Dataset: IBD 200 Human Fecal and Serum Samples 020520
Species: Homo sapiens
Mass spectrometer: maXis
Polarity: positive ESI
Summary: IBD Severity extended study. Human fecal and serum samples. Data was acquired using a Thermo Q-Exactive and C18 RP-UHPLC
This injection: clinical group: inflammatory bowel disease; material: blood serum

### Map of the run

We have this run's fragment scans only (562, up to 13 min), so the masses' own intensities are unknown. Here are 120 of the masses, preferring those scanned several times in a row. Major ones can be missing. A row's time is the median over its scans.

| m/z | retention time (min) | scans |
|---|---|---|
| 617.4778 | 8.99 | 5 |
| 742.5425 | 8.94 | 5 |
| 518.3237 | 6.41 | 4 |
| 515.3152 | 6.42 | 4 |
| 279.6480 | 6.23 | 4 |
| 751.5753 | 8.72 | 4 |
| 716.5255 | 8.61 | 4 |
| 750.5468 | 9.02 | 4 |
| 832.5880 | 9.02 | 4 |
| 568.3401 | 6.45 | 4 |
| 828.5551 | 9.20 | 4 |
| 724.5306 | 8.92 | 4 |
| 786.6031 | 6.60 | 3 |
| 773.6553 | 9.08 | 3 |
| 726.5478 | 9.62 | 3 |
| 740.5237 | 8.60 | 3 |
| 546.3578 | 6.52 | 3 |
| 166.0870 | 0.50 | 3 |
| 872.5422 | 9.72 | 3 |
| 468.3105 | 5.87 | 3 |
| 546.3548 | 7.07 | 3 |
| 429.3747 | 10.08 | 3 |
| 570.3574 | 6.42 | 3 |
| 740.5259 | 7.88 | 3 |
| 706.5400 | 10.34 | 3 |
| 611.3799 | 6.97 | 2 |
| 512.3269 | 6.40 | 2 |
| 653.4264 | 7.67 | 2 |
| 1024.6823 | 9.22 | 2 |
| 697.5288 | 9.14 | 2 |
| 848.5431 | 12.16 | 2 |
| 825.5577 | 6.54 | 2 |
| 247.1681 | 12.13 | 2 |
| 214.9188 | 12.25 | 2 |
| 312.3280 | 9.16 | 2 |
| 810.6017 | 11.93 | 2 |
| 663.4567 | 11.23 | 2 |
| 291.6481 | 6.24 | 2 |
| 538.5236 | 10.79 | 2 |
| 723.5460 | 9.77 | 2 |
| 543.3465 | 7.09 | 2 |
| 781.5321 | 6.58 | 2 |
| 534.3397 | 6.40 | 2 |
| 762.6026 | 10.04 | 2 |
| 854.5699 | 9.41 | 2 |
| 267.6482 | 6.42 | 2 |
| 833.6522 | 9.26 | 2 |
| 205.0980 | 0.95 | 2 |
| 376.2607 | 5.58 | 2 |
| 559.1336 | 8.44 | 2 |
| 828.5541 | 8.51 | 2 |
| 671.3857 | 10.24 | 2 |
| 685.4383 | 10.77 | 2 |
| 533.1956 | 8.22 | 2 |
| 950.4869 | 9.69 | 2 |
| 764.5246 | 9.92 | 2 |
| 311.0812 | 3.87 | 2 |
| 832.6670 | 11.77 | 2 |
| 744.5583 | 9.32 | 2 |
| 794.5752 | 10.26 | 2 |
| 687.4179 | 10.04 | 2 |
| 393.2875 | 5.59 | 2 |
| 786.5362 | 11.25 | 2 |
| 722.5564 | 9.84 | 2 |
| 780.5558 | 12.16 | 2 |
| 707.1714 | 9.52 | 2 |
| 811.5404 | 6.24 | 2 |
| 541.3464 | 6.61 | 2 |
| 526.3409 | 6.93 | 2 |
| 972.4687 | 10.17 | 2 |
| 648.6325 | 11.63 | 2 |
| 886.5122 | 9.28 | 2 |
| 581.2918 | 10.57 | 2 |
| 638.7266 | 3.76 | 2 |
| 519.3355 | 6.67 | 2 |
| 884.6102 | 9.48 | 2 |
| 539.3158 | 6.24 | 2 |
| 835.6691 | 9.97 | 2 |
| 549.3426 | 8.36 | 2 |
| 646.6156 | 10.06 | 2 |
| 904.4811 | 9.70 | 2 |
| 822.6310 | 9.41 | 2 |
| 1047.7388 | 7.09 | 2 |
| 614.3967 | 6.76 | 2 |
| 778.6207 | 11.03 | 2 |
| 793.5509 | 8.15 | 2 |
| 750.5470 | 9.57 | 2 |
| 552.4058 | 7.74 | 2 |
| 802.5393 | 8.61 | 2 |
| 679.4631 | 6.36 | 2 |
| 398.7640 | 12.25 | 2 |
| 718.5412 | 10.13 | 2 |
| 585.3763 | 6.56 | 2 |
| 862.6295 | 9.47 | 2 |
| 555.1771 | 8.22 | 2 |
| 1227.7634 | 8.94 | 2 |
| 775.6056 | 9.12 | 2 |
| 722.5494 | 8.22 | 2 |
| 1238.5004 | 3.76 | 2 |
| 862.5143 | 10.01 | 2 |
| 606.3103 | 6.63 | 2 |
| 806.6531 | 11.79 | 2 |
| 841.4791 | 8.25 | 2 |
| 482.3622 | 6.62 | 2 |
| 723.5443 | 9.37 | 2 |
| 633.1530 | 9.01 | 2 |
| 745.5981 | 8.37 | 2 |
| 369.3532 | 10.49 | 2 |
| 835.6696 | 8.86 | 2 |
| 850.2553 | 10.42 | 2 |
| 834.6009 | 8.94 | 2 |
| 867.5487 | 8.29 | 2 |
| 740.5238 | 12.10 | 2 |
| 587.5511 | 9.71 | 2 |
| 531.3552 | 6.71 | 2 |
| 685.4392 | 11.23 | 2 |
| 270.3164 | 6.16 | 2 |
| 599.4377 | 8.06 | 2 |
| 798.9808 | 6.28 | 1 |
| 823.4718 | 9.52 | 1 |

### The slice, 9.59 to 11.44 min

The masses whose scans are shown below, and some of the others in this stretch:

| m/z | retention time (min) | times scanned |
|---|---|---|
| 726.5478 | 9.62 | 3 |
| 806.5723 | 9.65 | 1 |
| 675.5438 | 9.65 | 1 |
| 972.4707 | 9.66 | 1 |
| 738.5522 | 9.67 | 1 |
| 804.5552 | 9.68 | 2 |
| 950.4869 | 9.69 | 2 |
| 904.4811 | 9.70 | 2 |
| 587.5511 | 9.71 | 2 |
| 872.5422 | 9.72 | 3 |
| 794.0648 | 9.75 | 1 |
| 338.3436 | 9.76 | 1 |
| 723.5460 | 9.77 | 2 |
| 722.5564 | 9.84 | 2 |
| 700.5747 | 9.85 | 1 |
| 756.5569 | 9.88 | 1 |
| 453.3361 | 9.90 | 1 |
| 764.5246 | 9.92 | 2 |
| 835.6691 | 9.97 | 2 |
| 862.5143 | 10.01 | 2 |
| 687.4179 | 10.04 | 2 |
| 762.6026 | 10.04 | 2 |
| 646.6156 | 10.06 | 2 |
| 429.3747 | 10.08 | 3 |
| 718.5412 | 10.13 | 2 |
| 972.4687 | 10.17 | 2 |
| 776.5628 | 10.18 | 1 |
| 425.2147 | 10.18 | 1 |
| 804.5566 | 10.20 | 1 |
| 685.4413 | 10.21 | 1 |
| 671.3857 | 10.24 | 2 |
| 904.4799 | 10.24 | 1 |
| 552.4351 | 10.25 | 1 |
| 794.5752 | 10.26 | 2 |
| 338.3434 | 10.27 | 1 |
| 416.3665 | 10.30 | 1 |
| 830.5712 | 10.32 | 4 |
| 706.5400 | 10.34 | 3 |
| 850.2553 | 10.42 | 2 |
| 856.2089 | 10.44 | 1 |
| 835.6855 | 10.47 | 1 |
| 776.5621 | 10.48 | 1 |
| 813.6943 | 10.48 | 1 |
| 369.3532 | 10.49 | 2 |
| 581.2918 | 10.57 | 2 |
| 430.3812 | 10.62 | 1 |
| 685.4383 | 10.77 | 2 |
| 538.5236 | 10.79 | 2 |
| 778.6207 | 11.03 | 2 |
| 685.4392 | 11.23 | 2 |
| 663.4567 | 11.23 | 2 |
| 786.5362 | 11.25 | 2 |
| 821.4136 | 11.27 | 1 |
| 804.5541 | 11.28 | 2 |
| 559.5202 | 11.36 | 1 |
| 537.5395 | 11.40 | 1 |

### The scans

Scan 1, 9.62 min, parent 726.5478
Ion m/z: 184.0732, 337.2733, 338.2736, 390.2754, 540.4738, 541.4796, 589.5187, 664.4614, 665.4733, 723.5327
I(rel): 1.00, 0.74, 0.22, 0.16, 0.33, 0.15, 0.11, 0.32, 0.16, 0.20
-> Ion formula C41H77NO7P+; adduct and structure open. Confidence 0.98.
Assigned peaks: 337.2733 C21H37O3+ | 589.5187 C38H69O4+

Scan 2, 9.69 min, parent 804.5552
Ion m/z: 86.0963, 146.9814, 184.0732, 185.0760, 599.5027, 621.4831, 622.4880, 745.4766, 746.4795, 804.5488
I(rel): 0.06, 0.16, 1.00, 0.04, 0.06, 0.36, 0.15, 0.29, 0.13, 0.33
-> Ion formula C44H80NNaO8P+; adduct and structure open. Confidence 0.98.
Assigned peaks: 86.0963 C5H12N+ | 146.9814 C2H5NaO4P+ | 745.4766 C41H71NaO8P+ (loss of C3H9N) | 804.5488 precursor

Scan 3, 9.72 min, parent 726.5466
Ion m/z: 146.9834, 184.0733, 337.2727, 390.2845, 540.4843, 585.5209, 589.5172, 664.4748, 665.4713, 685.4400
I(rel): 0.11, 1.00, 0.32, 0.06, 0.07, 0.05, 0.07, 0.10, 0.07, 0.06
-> Ion formula C41H77NO7P+; adduct and structure open. Confidence 0.98.

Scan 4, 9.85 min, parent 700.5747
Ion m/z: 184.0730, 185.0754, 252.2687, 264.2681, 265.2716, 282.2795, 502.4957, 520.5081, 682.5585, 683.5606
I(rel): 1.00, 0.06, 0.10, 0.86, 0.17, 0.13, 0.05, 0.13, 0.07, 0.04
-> HexCer 18:1;O2/16:0, C40H77NO8, [M+H]+; hexosylceramide by its class-specific fragments. Double-bond positions are not determined.
Assigned peaks: 252.2687 C17H34N+ | 264.2681 C18H34N+ | 282.2795 C18H36NO+ | 520.5081 C34H66NO2+

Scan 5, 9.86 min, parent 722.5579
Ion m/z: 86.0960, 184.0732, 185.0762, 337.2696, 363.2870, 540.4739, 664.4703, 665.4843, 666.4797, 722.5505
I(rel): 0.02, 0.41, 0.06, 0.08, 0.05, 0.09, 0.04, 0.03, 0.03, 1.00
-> Appears at about the same time as scan 4, and the two masses fit one molecule, C40H77NO8, as [M+H]+ there and [M+Na]+ here. Going by this scan only: By mass alone: 86.0960 C5H12N+. Formula: undetermined. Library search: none.

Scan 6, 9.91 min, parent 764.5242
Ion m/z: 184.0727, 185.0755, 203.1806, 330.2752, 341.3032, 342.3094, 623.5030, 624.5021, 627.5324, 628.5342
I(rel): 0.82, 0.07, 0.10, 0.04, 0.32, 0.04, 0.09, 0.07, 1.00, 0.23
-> Ion formula C43H75NO8P+; adduct and structure open.

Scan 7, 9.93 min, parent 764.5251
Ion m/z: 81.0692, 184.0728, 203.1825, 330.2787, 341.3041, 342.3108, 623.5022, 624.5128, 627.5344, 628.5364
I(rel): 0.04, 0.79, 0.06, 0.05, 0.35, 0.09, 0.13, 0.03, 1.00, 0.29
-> Ion formula C43H75NO8P+; adduct and structure open. Confidence 0.98. Likely class: Glycerophospholipids.
Assigned peaks: 330.2787 C22H36NO+ | 627.5344 C41H71O4+

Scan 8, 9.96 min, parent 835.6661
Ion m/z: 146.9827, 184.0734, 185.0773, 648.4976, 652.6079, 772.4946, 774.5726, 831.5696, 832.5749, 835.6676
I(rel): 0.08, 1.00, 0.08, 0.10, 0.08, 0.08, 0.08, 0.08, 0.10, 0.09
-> Ion formula C47H93N2NaO6P+; adduct and structure open. Confidence 0.95.
Assigned peaks: 146.9827 C2H5NaO4P+ | 835.6676 precursor

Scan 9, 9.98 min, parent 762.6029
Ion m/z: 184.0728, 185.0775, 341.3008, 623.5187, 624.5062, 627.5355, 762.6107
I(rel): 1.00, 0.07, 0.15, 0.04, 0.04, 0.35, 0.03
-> PC 34:0, C42H84NO8P, [M+H]+; phosphatidylcholine by its class-specific fragments.
Assigned peaks: 627.5355 C41H71O4+ | 762.6107 precursor

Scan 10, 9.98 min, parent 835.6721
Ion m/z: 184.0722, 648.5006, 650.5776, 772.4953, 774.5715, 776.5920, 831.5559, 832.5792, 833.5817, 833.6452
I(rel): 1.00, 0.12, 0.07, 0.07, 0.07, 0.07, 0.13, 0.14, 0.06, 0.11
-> Ion formula probably C49H92N2O6P+.

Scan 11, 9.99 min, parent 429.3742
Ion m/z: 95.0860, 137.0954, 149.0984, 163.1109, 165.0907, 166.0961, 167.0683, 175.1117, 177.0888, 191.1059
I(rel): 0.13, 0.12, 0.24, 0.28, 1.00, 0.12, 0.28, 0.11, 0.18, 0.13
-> Ion formula C29H49O2+; adduct and structure open. This scan alone may not settle the call.

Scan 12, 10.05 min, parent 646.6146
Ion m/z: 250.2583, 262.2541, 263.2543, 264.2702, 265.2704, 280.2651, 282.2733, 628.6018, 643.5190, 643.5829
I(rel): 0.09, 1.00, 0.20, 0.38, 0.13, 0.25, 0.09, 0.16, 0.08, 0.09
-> Neutral losses: H2O to 628.6018. Ranked ion formulas (unconfirmed): C42H80NO3+, score 0.95. Top candidate: [M+H]+ of C42H79NO3. Assuming C42H80NO3+: fragments: 628.6018 C42H78NO2+, 280.2651 C18H34NO+, 264.2702 C18H34N+, 262.2541 C18H32N+. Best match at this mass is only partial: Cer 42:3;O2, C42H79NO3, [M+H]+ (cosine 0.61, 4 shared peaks).

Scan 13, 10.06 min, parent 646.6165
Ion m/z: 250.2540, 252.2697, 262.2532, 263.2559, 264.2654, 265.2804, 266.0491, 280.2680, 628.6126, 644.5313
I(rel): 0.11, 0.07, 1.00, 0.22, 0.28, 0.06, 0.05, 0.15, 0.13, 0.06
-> Ion formula probably C42H80NO3+. The call may need more than this one scan. Confidence 0.65.
Assigned peaks: 250.2540 C17H32N+ | 252.2697 C17H34N+ | 262.2532 C18H32N+

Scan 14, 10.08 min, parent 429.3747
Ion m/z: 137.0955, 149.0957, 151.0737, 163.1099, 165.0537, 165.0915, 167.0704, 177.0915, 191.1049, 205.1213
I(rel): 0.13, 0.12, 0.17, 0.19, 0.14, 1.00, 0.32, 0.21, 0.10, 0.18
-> Ion formula C29H49O2+; adduct and structure open. Confidence 0.94. Likely class: Prenol lipids. This scan alone may not settle the call.
Assigned peaks: 137.0955 C9H13O+ | 149.0957 C10H13O+ | 165.0915 C10H13O2+ | 177.0915 C11H13O2+

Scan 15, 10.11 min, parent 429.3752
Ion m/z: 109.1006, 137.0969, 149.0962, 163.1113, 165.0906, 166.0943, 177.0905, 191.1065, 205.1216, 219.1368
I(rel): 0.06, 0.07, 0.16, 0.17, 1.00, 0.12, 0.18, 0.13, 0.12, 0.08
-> Ion formula C29H49O2+; adduct and structure open. Confidence 0.94. Likely class: Prenol lipids. This scan alone may not settle the call.
Assigned peaks: 109.1006 C8H13+ | 137.0969 C9H13O+ | 149.0962 C10H13O+ | 163.1113 C11H15O+ | 165.0906 C10H13O2+ | 177.0905 C11H13O2+ | 191.1065 C12H15O2+

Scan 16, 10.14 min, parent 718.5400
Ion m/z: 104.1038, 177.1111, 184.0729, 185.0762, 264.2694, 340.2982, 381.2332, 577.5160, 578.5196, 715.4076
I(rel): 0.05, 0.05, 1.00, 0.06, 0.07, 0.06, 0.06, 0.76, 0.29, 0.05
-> Ion formula C39H77NO8P+; adduct and structure open. Confidence 1.00.
Assigned peaks: 264.2694 C18H34N+

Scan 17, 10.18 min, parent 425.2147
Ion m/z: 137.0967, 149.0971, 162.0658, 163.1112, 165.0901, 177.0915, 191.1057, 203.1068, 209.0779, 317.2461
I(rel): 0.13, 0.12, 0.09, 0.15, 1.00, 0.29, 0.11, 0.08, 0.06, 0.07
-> By mass alone: 149.0971 C10H13O+, 137.0967 C9H13O+. Formula: undetermined. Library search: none.

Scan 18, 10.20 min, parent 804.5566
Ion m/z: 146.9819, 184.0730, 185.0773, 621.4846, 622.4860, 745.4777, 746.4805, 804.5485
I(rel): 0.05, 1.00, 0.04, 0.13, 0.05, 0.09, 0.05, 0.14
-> [M+H]+ of PC 38:7, C46H78NO8P. Confidence 0.94.
Assigned peaks: 621.4846 C34H70O7P+ | 746.4805 C42H69NO8P+ (loss of C4H10) | 804.5485 precursor

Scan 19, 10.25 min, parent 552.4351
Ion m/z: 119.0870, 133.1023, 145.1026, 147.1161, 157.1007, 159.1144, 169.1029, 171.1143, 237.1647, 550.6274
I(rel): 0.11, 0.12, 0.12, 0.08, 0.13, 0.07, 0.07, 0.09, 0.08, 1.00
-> Formula: undetermined. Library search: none.

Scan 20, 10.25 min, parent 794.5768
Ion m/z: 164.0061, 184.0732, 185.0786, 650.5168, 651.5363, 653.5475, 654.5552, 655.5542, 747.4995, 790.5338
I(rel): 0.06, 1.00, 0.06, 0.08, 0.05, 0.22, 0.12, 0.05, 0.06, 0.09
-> Ion formula C45H81NO8P+; adduct and structure open. Confidence 0.99.
Assigned peaks: 650.5168 C42H68NO4+

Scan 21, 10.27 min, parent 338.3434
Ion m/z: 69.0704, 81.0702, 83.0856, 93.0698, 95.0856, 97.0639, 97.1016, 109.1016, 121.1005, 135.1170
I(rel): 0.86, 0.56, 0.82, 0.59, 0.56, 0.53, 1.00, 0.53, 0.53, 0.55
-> Likely formula C22H43NO ([M+H]+, ion C22H44NO+). Confidence 0.92.
Assigned peaks: 69.0704 C5H9+ | 81.0702 C6H9+ | 83.0856 C6H11+ | 93.0698 C7H9+ | 95.0856 C7H11+ | 97.1016 C7H13+ | 109.1016 C8H13+ | 135.1170 C10H15+

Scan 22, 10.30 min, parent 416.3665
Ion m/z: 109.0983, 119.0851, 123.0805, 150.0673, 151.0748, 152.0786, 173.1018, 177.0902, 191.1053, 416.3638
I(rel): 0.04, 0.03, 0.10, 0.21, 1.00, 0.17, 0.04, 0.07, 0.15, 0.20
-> By mass alone: 123.0805 C8H11O+. Ranked ion formulas (unconfirmed): C26H46N3O+, score 0.12. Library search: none.

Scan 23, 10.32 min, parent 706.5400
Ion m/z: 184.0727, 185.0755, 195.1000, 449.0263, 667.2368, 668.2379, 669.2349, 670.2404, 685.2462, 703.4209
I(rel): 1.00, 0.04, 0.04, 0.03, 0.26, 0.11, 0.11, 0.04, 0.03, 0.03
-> Lipid: PC 30:0 (C38H76NO8P, [M+H]+). Sum composition; the individual chains are not resolved.

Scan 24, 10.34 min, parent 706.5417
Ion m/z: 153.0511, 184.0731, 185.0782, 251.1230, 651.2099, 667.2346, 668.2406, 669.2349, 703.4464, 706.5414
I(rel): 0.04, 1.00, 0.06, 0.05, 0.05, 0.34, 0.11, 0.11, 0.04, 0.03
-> PC 30:0, C38H76NO8P, [M+H]+; phosphatidylcholine by its class-specific fragments.

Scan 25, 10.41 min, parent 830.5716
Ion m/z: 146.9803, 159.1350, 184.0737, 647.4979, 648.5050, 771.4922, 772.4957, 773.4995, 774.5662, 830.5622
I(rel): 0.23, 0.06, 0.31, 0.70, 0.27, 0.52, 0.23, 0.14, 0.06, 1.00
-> Formula: undetermined. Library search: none. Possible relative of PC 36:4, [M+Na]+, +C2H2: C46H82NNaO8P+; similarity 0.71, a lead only.

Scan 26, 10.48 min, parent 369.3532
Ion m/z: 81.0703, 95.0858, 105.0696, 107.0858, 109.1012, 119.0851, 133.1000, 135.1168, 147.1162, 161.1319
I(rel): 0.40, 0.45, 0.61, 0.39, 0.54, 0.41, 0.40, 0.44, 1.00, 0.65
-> Likely formula C27H48O2 ([M+H-2H2O]+, ion C27H45+). Confidence 0.83.
Assigned peaks: 81.0703 C6H9+ | 95.0858 C7H11+ | 105.0696 C8H9+ | 107.0858 C8H11+ | 109.1012 C8H13+ | 119.0851 C9H11+ | 135.1168 C10H15+ | 147.1162 C11H15+ | 161.1319 C12H17+
Chance of each structure for C27H48O2 [M+H-2H2O]+: 5-beta-cholestan-3-beta,6-beta-diol, CC(C)CCCC(C)C1CCC2C3CC(O)C4CC(O)CCC4(C)C3CCC12C: 0.13 | CC(C)CCCC(C)C1CCC2C3CCC4CC(O)CC(O)C4(C)C3CCC12C: 0.06 | 5beta-cholestane-3alpha,7alpha-diol, CC(C)CCCC(C)C1CCC2C3C(O)CC4CC(O)CCC4(C)C3CCC12C: 0.05 | 5alpha-Hydroxycholesterol, CC(C)CCCC(C)C1CCC2C3CCC4(O)CC(O)CCC4(C)C3CCC12C: 0.05 | none of these: 0.71

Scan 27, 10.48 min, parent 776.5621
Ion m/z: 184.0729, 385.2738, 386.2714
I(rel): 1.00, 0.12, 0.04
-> Ion formula C45H79NO7P+; adduct and structure open. Confidence 0.98.

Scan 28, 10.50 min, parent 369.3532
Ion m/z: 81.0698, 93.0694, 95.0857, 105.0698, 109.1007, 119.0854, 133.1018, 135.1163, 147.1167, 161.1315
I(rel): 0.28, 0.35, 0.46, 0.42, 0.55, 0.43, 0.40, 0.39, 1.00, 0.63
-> Likely formula C27H48O2 ([M+H-2H2O]+, ion C27H45+). Confidence 0.83.
Assigned peaks: 81.0698 C6H9+ | 93.0694 C7H9+ | 95.0857 C7H11+ | 105.0698 C8H9+ | 109.1007 C8H13+ | 119.0854 C9H11+ | 133.1018 C10H13+ | 135.1163 C10H15+ | 147.1167 C11H15+
Chance of each structure for C27H48O2 [M+H-2H2O]+: 5-beta-cholestan-3-beta,6-beta-diol, CC(C)CCCC(C)C1CCC2C3CC(O)C4CC(O)CCC4(C)C3CCC12C: 0.13 | CC(C)CCCC(C)C1CCC2C3CCC4CC(O)CC(O)C4(C)C3CCC12C: 0.06 | 5beta-cholestane-3alpha,7alpha-diol, CC(C)CCCC(C)C1CCC2C3C(O)CC4CC(O)CCC4(C)C3CCC12C: 0.05 | 5alpha-Hydroxycholesterol, CC(C)CCCC(C)C1CCC2C3CCC4(O)CC(O)CCC4(C)C3CCC12C: 0.05 | none of these: 0.71

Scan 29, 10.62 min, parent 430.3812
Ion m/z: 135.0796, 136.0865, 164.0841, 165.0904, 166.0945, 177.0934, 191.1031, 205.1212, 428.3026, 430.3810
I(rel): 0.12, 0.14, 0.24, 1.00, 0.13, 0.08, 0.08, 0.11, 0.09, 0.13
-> Ranked ion formulas (unconfirmed): C27H48N3O+, score 0.09. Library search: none.

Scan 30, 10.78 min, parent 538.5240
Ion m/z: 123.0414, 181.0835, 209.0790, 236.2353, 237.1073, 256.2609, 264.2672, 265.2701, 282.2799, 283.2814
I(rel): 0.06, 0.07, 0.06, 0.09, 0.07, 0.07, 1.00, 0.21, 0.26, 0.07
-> Ion formula probably C34H68NO3+. This scan alone may not settle the call.

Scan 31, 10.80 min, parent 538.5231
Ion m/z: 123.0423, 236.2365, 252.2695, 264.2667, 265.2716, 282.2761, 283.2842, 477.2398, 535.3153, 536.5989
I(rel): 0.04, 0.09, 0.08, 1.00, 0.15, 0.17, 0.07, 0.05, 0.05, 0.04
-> Ion formula C34H68NO3+; adduct and structure open. This scan alone may not settle the call.

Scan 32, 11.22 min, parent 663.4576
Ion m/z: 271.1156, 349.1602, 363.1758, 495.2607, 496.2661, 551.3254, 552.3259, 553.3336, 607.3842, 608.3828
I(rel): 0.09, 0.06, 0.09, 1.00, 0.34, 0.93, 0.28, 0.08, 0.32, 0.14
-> Ion formula probably C42H64O4P+. This scan alone may not settle the call. Some main peaks are unassigned, so the spectrum may be mixed.

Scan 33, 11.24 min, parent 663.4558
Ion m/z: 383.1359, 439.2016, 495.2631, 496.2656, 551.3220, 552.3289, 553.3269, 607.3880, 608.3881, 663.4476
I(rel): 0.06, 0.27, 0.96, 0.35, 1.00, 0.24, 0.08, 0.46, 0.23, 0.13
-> Ion formula probably C42H64O4P+. This scan alone may not settle the call. Some main peaks are unassigned, so the spectrum may be mixed.

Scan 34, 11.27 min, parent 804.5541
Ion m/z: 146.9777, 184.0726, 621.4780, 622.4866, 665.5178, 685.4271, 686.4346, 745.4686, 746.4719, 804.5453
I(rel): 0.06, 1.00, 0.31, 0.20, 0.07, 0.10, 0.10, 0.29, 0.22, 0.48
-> Likely formula C46H78NO8P ([M+H]+, ion C46H79NO8P+). Confidence 0.74.
Assigned peaks: 621.4780 C40H63NO4+• | 622.4866 C40H64NO4+ | 665.5178 C43H69O5+ | 686.4346 C40H63O7P+•

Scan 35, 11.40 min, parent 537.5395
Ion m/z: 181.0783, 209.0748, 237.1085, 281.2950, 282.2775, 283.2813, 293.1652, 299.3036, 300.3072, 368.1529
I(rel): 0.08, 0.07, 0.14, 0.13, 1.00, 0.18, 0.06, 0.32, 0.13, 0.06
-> Ion formula C34H69N2O2+; adduct and structure open. This scan alone may not settle the call.

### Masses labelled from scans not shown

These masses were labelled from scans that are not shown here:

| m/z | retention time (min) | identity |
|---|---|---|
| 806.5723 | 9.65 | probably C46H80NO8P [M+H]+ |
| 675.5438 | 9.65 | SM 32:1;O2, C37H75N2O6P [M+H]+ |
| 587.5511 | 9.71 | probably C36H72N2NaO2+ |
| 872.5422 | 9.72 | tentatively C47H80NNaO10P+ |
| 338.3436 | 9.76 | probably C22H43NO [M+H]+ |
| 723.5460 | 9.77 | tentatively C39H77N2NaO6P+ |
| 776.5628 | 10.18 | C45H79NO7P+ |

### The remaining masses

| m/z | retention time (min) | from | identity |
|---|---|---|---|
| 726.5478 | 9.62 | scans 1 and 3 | C41H77NO7P+ |
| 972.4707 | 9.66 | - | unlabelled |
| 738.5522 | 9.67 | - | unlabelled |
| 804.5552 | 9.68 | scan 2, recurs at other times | C44H80NNaO8P+ (perhaps background, or a peak's tail) |
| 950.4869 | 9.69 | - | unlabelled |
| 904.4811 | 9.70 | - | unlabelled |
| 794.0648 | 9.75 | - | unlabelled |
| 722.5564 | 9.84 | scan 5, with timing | probably [M+Na]+ of the molecule that gives 700.5747 (HexCer 18:1;O2/16:0) |
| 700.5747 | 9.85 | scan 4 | HexCer 18:1;O2/16:0, C40H77NO8 [M+H]+ |
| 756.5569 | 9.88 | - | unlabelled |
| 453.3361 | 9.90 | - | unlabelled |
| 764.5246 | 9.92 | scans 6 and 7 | probably C43H75NO8P+ |
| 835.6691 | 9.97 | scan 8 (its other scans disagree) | C47H93N2NaO6P+ |
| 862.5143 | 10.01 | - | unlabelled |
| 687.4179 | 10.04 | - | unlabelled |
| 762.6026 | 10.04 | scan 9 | PC 34:0, C42H84NO8P [M+H]+ |
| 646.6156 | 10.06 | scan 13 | tentatively C42H80NO3+ |
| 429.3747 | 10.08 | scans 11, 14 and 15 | probably C29H49O2+ |
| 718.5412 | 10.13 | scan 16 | C39H77NO8P+ |
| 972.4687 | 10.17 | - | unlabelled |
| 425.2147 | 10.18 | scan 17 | unlabelled |
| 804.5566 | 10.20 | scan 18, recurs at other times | PC 38:7, C46H78NO8P [M+H]+ (perhaps background, or a peak's tail) |
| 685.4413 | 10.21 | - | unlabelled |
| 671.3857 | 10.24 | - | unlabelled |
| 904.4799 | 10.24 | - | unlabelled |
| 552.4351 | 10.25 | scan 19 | unlabelled |
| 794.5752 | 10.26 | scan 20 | C45H81NO8P+ |
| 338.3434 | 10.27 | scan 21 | probably C22H43NO [M+H]+ |
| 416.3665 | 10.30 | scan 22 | unlabelled |
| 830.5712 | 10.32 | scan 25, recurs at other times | unlabelled (perhaps background, or a peak's tail) |
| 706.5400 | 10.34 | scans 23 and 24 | PC 30:0, C38H76NO8P [M+H]+ |
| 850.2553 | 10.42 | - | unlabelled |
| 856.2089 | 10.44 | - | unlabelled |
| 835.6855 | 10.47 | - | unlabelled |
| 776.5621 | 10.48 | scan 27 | C45H79NO7P+ |
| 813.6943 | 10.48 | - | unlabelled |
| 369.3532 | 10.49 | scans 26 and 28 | probably C27H48O2 [M+H-2H2O]+ |
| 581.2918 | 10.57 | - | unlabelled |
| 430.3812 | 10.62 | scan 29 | unlabelled |
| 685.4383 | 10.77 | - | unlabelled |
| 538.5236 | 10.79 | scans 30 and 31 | tentatively C34H68NO3+ |
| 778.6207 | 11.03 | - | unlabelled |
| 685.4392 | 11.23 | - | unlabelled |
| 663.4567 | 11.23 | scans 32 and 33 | tentatively C42H64O4P+ (the spectrum may be mixed) |
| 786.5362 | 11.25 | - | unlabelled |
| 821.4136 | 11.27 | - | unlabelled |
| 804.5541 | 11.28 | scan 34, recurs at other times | probably C46H78NO8P [M+H]+ (perhaps background, or a peak's tail) |
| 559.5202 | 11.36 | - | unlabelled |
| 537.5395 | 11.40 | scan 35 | probably C34H69N2O2+ |

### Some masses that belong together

- At 9.85 min, 2 masses probably come from one molecule, HexCer 18:1;O2/16:0 (C40H77NO8): 700.5747 [M+H]+ and 722.5564 [M+Na]+.